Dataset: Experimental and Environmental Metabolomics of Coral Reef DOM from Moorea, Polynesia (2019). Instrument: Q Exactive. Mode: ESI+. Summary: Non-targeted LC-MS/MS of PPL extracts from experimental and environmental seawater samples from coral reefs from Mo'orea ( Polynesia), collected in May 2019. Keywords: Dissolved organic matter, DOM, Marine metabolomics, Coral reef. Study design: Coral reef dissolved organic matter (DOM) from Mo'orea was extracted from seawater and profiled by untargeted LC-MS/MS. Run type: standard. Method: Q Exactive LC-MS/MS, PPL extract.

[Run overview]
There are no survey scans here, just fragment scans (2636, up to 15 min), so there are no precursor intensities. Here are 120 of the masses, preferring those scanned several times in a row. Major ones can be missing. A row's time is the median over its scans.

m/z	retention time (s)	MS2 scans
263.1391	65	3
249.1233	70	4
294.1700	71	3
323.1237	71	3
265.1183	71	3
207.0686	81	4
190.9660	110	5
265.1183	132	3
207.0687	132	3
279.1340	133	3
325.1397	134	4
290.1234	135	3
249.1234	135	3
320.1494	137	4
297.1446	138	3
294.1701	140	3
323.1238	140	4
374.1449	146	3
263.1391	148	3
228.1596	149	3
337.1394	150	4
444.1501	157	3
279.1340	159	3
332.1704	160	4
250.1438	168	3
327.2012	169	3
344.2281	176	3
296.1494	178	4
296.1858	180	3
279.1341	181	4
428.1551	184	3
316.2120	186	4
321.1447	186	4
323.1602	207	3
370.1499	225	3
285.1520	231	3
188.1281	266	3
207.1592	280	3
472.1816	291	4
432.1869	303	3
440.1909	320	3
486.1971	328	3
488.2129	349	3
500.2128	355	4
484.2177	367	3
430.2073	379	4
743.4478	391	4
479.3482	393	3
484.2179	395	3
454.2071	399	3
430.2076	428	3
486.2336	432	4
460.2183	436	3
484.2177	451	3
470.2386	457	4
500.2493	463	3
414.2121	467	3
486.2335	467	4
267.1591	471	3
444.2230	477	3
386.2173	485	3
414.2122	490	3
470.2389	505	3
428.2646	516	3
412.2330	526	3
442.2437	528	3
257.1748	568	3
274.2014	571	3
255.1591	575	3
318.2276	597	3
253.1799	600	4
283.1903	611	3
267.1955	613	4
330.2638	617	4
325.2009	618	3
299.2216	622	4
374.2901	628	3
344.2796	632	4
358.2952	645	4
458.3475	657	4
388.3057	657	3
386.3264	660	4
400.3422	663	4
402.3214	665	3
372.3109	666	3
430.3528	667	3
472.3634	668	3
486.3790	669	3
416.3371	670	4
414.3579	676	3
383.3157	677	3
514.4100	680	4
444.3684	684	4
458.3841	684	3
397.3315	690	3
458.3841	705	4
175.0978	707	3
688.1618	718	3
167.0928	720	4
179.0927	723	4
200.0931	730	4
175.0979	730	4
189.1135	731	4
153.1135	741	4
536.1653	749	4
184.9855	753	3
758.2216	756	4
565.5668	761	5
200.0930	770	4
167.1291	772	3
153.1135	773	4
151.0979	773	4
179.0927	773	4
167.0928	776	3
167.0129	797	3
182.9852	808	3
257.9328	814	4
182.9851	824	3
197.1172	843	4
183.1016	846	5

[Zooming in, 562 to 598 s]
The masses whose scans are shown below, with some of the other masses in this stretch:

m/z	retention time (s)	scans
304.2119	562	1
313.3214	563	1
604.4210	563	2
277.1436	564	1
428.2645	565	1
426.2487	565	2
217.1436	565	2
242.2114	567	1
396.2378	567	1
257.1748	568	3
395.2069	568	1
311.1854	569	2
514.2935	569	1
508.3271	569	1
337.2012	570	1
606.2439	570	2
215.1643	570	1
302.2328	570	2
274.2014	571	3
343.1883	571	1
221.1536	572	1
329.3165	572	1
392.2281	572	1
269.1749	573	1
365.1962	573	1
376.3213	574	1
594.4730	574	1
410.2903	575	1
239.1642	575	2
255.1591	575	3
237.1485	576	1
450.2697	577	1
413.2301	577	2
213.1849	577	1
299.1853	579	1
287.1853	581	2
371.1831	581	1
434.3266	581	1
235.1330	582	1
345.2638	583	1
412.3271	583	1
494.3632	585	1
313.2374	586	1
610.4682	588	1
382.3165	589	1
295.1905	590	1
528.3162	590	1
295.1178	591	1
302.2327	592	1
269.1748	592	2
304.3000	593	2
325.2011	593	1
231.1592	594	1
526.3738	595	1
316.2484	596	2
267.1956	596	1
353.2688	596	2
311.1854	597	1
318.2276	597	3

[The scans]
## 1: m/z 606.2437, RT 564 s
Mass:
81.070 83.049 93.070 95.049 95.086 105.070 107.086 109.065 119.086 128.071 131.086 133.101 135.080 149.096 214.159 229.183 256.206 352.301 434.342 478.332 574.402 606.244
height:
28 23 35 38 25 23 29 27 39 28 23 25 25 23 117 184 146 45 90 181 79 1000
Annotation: Low-mass fragments fit 149.096 C10H13O+, 135.080 C9H11O+, 133.101 C10H13+, 131.086 C10H11+, 128.071 C6H10NO2+, 119.086 C9H11+, 109.065 C7H9O+, 107.086 C8H11+, 105.070 C8H9+, 95.086 C7H11+, 95.049 C6H7O+, 93.070 C7H9+, 83.049 C5H7O+, 81.070 C6H9+.

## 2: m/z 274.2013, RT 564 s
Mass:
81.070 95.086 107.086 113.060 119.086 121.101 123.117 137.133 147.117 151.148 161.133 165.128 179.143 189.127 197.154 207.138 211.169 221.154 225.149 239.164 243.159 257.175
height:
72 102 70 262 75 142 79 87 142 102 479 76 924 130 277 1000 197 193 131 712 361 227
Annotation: Ion formula C14H28NO4+; adduct and structure open. This scan alone may not settle the call. Confidence 0.97.
Peak assignments:
257.175 C14H25O4+ (NH3 lost)
243.159 C13H23O4+ (CH5N lost)
239.164 C14H23O3+ (H2O + NH3 lost)
225.149 C13H21O3+
221.154 C14H21O2+ (2 H2O + NH3 lost)
211.169 C13H23O2+ (CH5NO2 lost)
207.138 C13H19O2+
197.154 C12H21O2+ (C2H7NO2 lost)
189.127 C13H17O+
179.143 C12H19O+
165.128 C11H17O+
161.133 C12H17+
151.148 C11H19+
147.117 C11H15+
137.133 C10H17+
123.117 C9H15+
121.101 C9H13+
119.086 C9H11+
113.060 C6H9O2+
107.086 C8H11+
95.086 C7H11+
81.070 C6H9+

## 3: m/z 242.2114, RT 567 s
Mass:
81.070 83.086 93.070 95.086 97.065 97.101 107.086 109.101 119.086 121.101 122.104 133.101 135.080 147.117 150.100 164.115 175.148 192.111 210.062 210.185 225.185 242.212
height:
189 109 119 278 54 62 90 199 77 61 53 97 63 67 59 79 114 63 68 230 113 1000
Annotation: [M+H]+ of C14H27NO2; a weak lead is methyl (Z)-13-aminotridec-8-enoate, COC(=O)CCCCCCC=CCCCCN or something close to it. Confidence 0.52.
Peak assignments:
242.212 precursor
225.185 C14H25O2+ (NH3 lost)
210.185 C13H24NO+ (CH4O lost)
175.148 C13H19+
147.117 C11H15+
133.101 C10H13+
121.101 C9H13+
119.086 C9H11+
109.101 C8H13+
107.086 C8H11+
97.101 C7H13+
97.065 C6H9O+
95.086 C7H11+
93.070 C7H9+
83.086 C6H11+
81.070 C6H9+

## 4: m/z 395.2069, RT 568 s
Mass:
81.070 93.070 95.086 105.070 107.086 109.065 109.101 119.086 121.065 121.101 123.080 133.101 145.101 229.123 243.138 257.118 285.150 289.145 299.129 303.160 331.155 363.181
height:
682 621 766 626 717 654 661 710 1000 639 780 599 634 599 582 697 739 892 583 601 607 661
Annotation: C21H31O7+; most likely C21H30O7 as [M+H]+. No structure assigned. Confidence 0.87.
Peak assignments:
363.181 C20H27O6+ (CH4O lost)
243.138 C16H19O2+
229.123 C15H17O2+
145.101 C11H13+
133.101 C10H13+
123.080 C8H11O+
121.101 C9H13+
121.065 C8H9O+
119.086 C9H11+
109.101 C8H13+
109.065 C7H9O+
107.086 C8H11+
105.070 C8H9+
95.086 C7H11+
93.070 C7H9+
81.070 C6H9+

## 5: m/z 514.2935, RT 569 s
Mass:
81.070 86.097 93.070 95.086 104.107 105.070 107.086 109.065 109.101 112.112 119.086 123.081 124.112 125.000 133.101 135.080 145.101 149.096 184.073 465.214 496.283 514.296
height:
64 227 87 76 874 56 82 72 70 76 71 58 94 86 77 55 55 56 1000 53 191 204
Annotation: [M+H]+ of LPC 18:5, C26H44NO7P (rule-based lipid annotation).
Peak assignments:
514.296 precursor
496.283 C26H43NO6P+ (H2O lost)
184.073 C5H15NO4P+
149.096 C10H13O+
145.101 C11H13+
135.080 C9H11O+
133.101 C10H13+
125.000 C2H6O4P+
124.112 C8H14N+
123.081 C8H11O+
119.086 C9H11+
112.112 C7H14N+
109.101 C8H13+
109.065 C7H9O+
107.086 C8H11+
105.070 C8H9+
104.107 C5H14NO+
95.086 C7H11+
93.070 C7H9+
86.097 C5H12N+
81.070 C6H9+

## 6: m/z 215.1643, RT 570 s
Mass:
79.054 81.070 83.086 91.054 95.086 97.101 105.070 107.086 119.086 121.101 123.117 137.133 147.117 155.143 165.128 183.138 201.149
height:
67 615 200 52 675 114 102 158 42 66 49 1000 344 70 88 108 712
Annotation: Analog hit: 3-hydroxy-8-undecenoic acid | CCC=CCCCCC(O)CC(=O)O | [M+H]+ | delta +14.0157 | +CH2. So [M+H]+ of C12H22O3. Treat the relationship as a lead only.
Peak assignments:
201.149 C11H21O3+ (CH2 lost)
183.138 C11H19O2+ (CH4O lost)
165.128 C11H17O+
155.143 C10H19O+ (C2H4O2 lost)
147.117 C11H15+
137.133 C10H17+ (C2H6O3 lost)
123.117 C9H15+ (C3H8O3 lost)
121.101 C9H13+
119.086 C9H11+
107.086 C8H11+
105.070 C8H9+
97.101 C7H13+
95.086 C7H11+
91.054 C7H7+
83.086 C6H11+
81.070 C6H9+
79.054 C6H7+

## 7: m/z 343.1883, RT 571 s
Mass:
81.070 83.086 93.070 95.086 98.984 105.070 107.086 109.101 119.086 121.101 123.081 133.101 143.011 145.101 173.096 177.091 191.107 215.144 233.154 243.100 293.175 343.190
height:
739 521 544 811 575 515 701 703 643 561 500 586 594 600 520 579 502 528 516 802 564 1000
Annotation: Ion formula C19H28NaO4+; adduct and structure open. This ion alone may not settle the call. Confidence 0.93.
Peak assignments:
343.190 precursor
293.175 C17H25O4+ (C2H3Na lost)
243.100 C13H16NaO3+
233.154 C15H21O2+
215.144 C15H19O+
191.107 C12H15O2+
177.091 C11H13O2+
173.096 C12H13O+
145.101 C11H13+
143.011 C7H4NaO2+
133.101 C10H13+
123.081 C8H11O+
121.101 C9H13+
119.086 C9H11+
109.101 C8H13+
107.086 C8H11+
105.070 C8H9+
95.086 C7H11+
93.070 C7H9+
83.086 C6H11+
81.070 C6H9+

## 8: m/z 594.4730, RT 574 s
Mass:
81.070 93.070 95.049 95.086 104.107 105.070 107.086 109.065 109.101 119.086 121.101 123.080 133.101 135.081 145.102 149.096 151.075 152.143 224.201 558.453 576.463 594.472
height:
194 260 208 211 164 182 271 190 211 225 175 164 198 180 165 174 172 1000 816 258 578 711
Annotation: Ion formula C35H64NO6+; adduct and structure open. Confidence 0.98.
Peak assignments:
594.472 precursor
576.463 C35H62NO5+ (H2O lost)
558.453 C35H60NO4+ (2 H2O lost)
224.201 C14H26NO+
152.143 C10H18N+
151.075 C9H11O2+
149.096 C10H13O+
145.102 C11H13+
135.081 C9H11O+
133.101 C10H13+
123.080 C8H11O+
121.101 C9H13+
119.086 C9H11+
109.101 C8H13+
109.065 C7H9O+
107.086 C8H11+
105.070 C8H9+
104.107 C5H14NO+
95.086 C7H11+
95.049 C6H7O+
93.070 C7H9+
81.070 C6H9+

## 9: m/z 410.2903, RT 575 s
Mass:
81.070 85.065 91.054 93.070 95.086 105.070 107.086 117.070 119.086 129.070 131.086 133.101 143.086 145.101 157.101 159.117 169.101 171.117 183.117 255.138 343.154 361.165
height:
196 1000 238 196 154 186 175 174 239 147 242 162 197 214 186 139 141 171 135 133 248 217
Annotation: C23H40NO5+; most likely C23H36O5 as [M+NH4]+. No structure assigned. Confidence 0.99.
Peak assignments:
183.117 C14H15+
171.117 C13H15+
169.101 C13H13+
159.117 C12H15+
157.101 C12H13+
145.101 C11H13+
143.086 C11H11+
133.101 C10H13+
131.086 C10H11+
129.070 C10H9+
119.086 C9H11+
117.070 C9H9+
107.086 C8H11+
105.070 C8H9+
95.086 C7H11+
93.070 C7H9+
91.054 C7H7+
85.065 C5H9O+
81.070 C6H9+

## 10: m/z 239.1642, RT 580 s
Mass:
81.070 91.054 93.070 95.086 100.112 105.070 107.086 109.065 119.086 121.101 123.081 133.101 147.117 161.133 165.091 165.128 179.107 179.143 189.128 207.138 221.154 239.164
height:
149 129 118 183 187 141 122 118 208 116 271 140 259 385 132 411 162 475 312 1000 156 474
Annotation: Ion formula C14H23O3+; adduct and structure open. Confidence 1.00.
Peak assignments:
239.164 precursor
221.154 C14H21O2+ (H2O lost)
207.138 C13H19O2+ (CH4O lost)
189.128 C13H17O+
179.143 C12H19O+ (C2H4O2 lost)
179.107 C11H15O2+ (C3H8O lost)
165.128 C11H17O+ (C3H6O2 lost)
165.091 C10H13O2+ (C4H10O lost)
161.133 C12H17+ (C2H6O3 lost)
147.117 C11H15+ (C3H8O3 lost)
133.101 C10H13+
123.081 C8H11O+
121.101 C9H13+
119.086 C9H11+
109.065 C7H9O+
107.086 C8H11+
105.070 C8H9+
95.086 C7H11+
93.070 C7H9+
91.054 C7H7+
81.070 C6H9+

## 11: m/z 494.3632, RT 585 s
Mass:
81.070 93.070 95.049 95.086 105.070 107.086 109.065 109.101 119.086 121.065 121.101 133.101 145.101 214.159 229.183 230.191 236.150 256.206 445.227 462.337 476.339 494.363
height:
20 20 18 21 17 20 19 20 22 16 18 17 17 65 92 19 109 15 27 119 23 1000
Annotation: Losses from the precursor: CH4O to 462.337. Low-mass fragments fit 145.101 C11H13+, 133.101 C10H13+, 121.101 C9H13+, 121.065 C8H9O+, 119.086 C9H11+, 109.101 C8H13+, 109.065 C7H9O+, 107.086 C8H11+, 105.070 C8H9+, 95.086 C7H11+, 95.049 C6H7O+, 93.070 C7H9+, 81.070 C6H9+.

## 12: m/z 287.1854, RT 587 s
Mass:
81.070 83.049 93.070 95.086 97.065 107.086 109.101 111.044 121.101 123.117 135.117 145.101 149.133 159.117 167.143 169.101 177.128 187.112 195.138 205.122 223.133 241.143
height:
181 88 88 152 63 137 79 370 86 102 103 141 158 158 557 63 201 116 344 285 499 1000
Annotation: C15H27O5+; most likely C15H26O5 as [M+H]+. No structure assigned. Confidence 0.99.
Peak assignments:
241.143 C13H21O4+ (C2H6O lost)
223.133 C13H19O3+
205.122 C13H17O2+
195.138 C12H19O2+ (C3H8O3 lost)
187.112 C13H15O+
177.128 C12H17O+
169.101 C13H13+
167.143 C11H19O+
159.117 C12H15+
149.133 C11H17+
145.101 C11H13+
135.117 C10H15+
123.117 C9H15+
121.101 C9H13+
111.044 C6H7O2+
109.101 C8H13+
107.086 C8H11+
97.065 C6H9O+
95.086 C7H11+
93.070 C7H9+
83.049 C5H7O+
81.070 C6H9+

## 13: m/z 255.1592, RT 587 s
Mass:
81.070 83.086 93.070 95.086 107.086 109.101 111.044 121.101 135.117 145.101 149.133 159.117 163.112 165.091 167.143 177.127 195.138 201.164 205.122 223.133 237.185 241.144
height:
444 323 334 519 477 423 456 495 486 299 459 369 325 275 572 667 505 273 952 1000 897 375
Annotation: C14H23O4+; most likely C14H22O4 as [M+H]+. No structure assigned. Confidence 0.94.
Peak assignments:
241.144 C13H21O4+ (CH2 lost)
223.133 C13H19O3+ (CH4O lost)
205.122 C13H17O2+
195.138 C12H19O2+ (C2H4O2 lost)
177.127 C12H17O+ (C2H6O3 lost)
167.143 C11H19O+ (C3H4O3 lost)
165.091 C10H13O2+ (C4H10O2 lost)
163.112 C11H15O+ (C3H8O3 lost)
159.117 C12H15+
149.133 C11H17+
145.101 C11H13+
135.117 C10H15+
121.101 C9H13+
111.044 C6H7O2+
109.101 C8H13+
107.086 C8H11+
95.086 C7H11+
93.070 C7H9+
83.086 C6H11+
81.070 C6H9+

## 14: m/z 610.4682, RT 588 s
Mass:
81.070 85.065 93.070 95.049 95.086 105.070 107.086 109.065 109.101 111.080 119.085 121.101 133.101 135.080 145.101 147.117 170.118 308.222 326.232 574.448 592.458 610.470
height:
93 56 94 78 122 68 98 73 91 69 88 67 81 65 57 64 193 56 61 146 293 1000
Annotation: Tentative composition C35H64NO7+. Confidence 0.86.
Peak assignments:
610.470 precursor
592.458 C35H62NO6+ (H2O lost)
574.448 C35H60NO5+ (2 H2O lost)
326.232 C18H32NO4+
308.222 C18H30NO3+
170.118 C9H16NO2+
147.117 C11H15+
145.101 C11H13+
135.080 C9H11O+
133.101 C10H13+
121.101 C9H13+
119.085 C9H11+
111.080 C7H11O+
109.101 C8H13+
109.065 C7H9O+
107.086 C8H11+
105.070 C8H9+
95.086 C7H11+
95.049 C6H7O+
93.070 C7H9+
85.065 C5H9O+
81.070 C6H9+
Candidates for C35H63NO7 [M+H]+, with the chance of each:
CCCCCCCCCCCCC(O)C1CCC(C(O)CCCCC(CCCCCC(O)CC2=CC(C)OC2=O)=NO)O1 (0.13)
none of these (0.87)

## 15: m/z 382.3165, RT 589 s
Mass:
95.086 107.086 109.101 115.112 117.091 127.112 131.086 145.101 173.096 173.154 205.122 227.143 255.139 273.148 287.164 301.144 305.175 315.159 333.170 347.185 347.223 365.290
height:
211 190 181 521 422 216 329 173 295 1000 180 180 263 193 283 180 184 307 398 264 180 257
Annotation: C19H44NO6+; most likely C19H40O6 as [M+NH4]+. No structure assigned. Confidence 0.94. Likely class: Organooxygen compounds.
Peak assignments:
365.290 C19H41O6+ (NH3 lost)
173.154 C10H21O2+
145.101 C11H13+
131.086 C10H11+
127.112 C8H15O+
117.091 C6H13O2+
115.112 C7H15O+
109.101 C8H13+
107.086 C8H11+
95.086 C7H11+

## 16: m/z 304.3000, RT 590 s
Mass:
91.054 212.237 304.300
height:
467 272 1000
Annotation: Ion formula C21H38N+; adduct and structure open. Confidence 1.00.
Peak assignments:
304.300 precursor
212.237 C14H30N+ (C7H8 lost)
91.054 C7H7+

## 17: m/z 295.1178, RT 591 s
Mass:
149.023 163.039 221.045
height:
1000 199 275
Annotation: C15H19O6+; most likely C15H18O6 as [M+H]+. No structure assigned. Confidence 0.97. Likely class: Benzene and substituted derivatives.
Peak assignments:
221.045 C11H9O5+ (C4H10O lost)
163.039 C9H7O3+
149.023 C8H5O3+

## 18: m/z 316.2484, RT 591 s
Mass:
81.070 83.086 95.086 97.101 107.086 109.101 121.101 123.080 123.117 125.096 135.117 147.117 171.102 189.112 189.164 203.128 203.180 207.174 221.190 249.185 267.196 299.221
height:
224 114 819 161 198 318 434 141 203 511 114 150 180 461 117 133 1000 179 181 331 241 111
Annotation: Ion formula C17H34NO4+; adduct and structure open. Confidence 1.00.
Peak assignments:
267.196 C16H27O3+
249.185 C16H25O2+
221.190 C15H25O+
207.174 C14H23O+
203.180 C15H23+
203.128 C10H19O4+
189.164 C14H21+
189.112 C9H17O4+
171.102 C9H15O3+
147.117 C11H15+
135.117 C10H15+
125.096 C8H13O+
123.117 C9H15+
123.080 C8H11O+
121.101 C9H13+
109.101 C8H13+
107.086 C8H11+
97.101 C7H13+
95.086 C7H11+
83.086 C6H11+
81.070 C6H9+

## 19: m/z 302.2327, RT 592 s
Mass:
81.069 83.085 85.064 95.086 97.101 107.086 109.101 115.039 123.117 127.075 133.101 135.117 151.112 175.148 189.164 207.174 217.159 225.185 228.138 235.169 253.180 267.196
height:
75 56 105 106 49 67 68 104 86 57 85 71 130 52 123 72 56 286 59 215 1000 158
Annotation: C16H32NO4+; most likely C16H28O4 as [M+NH4]+. No structure assigned. Confidence 0.95.
Peak assignments:
267.196 C16H27O3+ (H2O + NH3 lost)
253.180 C15H25O3+
235.169 C15H23O2+
225.185 C14H25O2+ (C2H7NO2 lost)
217.159 C15H21O+
207.174 C14H23O+
189.164 C14H21+
175.148 C13H19+
151.112 C10H15O+
135.117 C10H15+
133.101 C10H13+
127.075 C7H11O2+
123.117 C9H15+
115.039 C5H7O3+
109.101 C8H13+
107.086 C8H11+
97.101 C7H13+
95.086 C7H11+
85.064 C5H9O+
83.085 C6H11+
81.069 C6H9+

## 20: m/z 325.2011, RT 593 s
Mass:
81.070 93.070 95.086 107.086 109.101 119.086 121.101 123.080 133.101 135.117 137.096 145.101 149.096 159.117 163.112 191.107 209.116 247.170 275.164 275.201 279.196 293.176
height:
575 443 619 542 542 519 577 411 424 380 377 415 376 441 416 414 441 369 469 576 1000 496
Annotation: Ion formula C18H29O5+; adduct and structure open. Confidence 1.00.
Peak assignments:
293.176 C17H25O4+ (CH4O lost)
279.196 C17H27O3+ (CH2O2 lost)
275.164 C17H23O3+
247.170 C16H23O2+ (C2H6O3 lost)
209.116 C12H17O3+
191.107 C12H15O2+
163.112 C11H15O+
159.117 C12H15+
149.096 C10H13O+
145.101 C11H13+
137.096 C9H13O+
135.117 C10H15+
133.101 C10H13+
123.080 C8H11O+
121.101 C9H13+
119.086 C9H11+
109.101 C8H13+
107.086 C8H11+
95.086 C7H11+
93.070 C7H9+
81.070 C6H9+

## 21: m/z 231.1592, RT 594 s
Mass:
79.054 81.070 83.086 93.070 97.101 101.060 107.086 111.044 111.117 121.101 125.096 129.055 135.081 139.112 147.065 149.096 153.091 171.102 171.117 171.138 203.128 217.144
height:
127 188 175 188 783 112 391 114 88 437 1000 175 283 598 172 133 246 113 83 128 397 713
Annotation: C12H23O4+; most likely C12H22O4 as [M+H]+. No structure assigned. Confidence 0.97. Likely class: Fatty Acyls.
Peak assignments:
217.144 C11H21O4+ (CH2 lost)
203.128 C10H19O4+ (C2H4 lost)
171.138 C10H19O2+ (C2H4O2 lost)
171.102 C9H15O3+ (C3H8O lost)
153.091 C9H13O2+
149.096 C10H13O+
147.065 C6H11O4+ (C6H12 lost)
139.112 C9H15O+ (C3H8O3 lost)
135.081 C9H11O+
129.055 C6H9O3+
125.096 C8H13O+
121.101 C9H13+
111.117 C8H15+
111.044 C6H7O2+
107.086 C8H11+
101.060 C5H9O2+
97.101 C7H13+
93.070 C7H9+
83.086 C6H11+
81.070 C6H9+
79.054 C6H7+

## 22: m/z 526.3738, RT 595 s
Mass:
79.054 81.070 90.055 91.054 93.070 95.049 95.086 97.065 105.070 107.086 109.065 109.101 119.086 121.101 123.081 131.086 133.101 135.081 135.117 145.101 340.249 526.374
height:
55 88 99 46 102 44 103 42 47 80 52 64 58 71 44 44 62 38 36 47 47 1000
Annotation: Formula only (level 4): ion C29H52NO7+; adduct uncertain.
Peak assignments:
526.374 precursor
340.249 C19H34NO4+
145.101 C11H13+
135.117 C10H15+
135.081 C9H11O+
133.101 C10H13+
131.086 C10H11+
123.081 C8H11O+
121.101 C9H13+
119.086 C9H11+
109.101 C8H13+
109.065 C7H9O+
107.086 C8H11+
105.070 C8H9+
97.065 C6H9O+
95.086 C7H11+
95.049 C6H7O+
93.070 C7H9+
91.054 C7H7+
90.055 C3H8NO2+
81.070 C6H9+
79.054 C6H7+

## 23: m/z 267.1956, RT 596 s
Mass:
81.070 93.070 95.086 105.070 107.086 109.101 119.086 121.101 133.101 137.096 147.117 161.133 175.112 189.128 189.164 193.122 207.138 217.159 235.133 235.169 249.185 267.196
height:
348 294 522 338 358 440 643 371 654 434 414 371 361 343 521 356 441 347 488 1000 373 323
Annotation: Elutes with scan 19, and the two masses fit one molecule, C16H28O4, as [M+NH4]+ there and [M+H-H2O]+ here. That would make the ion C16H27O3+.
Peak assignments:
267.196 precursor
249.185 C16H25O2+ (H2O lost)
207.138 C13H19O2+ (C3H8O lost)
193.122 C12H17O2+ (C4H10O lost)
189.164 C14H21+ (C2H6O3 lost)
189.128 C13H17O+
161.133 C12H17+
147.117 C11H15+
137.096 C9H13O+
133.101 C10H13+
121.101 C9H13+
119.086 C9H11+
109.101 C8H13+
107.086 C8H11+
105.070 C8H9+
95.086 C7H11+
93.070 C7H9+
81.070 C6H9+

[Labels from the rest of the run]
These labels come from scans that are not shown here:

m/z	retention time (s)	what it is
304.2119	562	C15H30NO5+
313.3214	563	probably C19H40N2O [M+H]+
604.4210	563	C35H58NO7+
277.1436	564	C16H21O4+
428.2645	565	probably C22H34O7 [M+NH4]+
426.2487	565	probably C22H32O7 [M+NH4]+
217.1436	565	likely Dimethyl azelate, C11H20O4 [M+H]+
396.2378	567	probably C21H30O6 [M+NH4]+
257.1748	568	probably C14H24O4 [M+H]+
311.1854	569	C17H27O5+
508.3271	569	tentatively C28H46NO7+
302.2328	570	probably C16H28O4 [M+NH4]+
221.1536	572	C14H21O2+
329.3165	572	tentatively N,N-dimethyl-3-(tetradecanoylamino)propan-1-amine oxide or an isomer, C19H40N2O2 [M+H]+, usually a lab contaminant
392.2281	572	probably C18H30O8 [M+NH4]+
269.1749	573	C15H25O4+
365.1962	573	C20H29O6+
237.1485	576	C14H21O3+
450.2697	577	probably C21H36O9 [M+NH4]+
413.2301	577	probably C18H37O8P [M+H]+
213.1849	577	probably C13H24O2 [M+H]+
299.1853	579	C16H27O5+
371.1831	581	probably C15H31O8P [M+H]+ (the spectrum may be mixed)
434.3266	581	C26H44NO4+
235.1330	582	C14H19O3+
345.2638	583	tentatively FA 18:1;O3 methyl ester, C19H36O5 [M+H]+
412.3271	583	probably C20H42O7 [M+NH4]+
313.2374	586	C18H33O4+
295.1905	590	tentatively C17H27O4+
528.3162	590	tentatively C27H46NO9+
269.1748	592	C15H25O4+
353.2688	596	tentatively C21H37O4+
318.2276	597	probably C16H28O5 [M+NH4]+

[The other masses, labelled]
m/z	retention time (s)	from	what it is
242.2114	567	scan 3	tentatively methyl (Z)-13-aminotridec-8-enoate or an isomer, C14H27NO2 [M+H]+
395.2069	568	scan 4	probably C21H30O7 [M+H]+
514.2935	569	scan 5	LPC 18:5, C26H44NO7P [M+H]+
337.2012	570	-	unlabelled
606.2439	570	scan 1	unlabelled
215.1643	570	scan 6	probably C12H22O3 [M+H]+
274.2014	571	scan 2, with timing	probably [M+NH4]+ of the molecule that gives 257.1748 (C14H24O4)
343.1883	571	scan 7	probably C19H28NaO4+
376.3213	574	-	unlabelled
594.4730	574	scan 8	C35H64NO6+
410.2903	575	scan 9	probably C23H36O5 [M+NH4]+
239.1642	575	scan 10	C14H23O3+
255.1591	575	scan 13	probably C14H22O4 [M+H]+
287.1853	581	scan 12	probably C15H26O5 [M+H]+
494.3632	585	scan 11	unlabelled
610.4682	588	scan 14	tentatively C35H64NO7+
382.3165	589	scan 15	probably C19H40O6 [M+NH4]+, in a PEG-type series, so probably a contaminant
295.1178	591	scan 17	probably C15H18O6 [M+H]+
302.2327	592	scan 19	probably C16H28O4 [M+NH4]+
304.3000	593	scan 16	C21H38N+
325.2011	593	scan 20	C18H29O5+
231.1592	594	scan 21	probably C12H22O4 [M+H]+
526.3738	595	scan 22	C29H52NO7+
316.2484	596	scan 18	C17H34NO4+, in a PEG-type series, so probably a contaminant
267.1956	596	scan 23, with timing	probably [M+H-H2O]+ of the molecule that gives 302.2327 (C16H28O4)
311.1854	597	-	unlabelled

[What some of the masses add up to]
- At 568 s, 2 masses probably come from one molecule, C14H24O4: 257.1748 [M+H]+ and 274.2014 [M+NH4]+.
- At 592 s, 2 masses probably come from one molecule, C16H28O4: 302.2327 [M+NH4]+ and 267.1956 [M+H-H2O]+.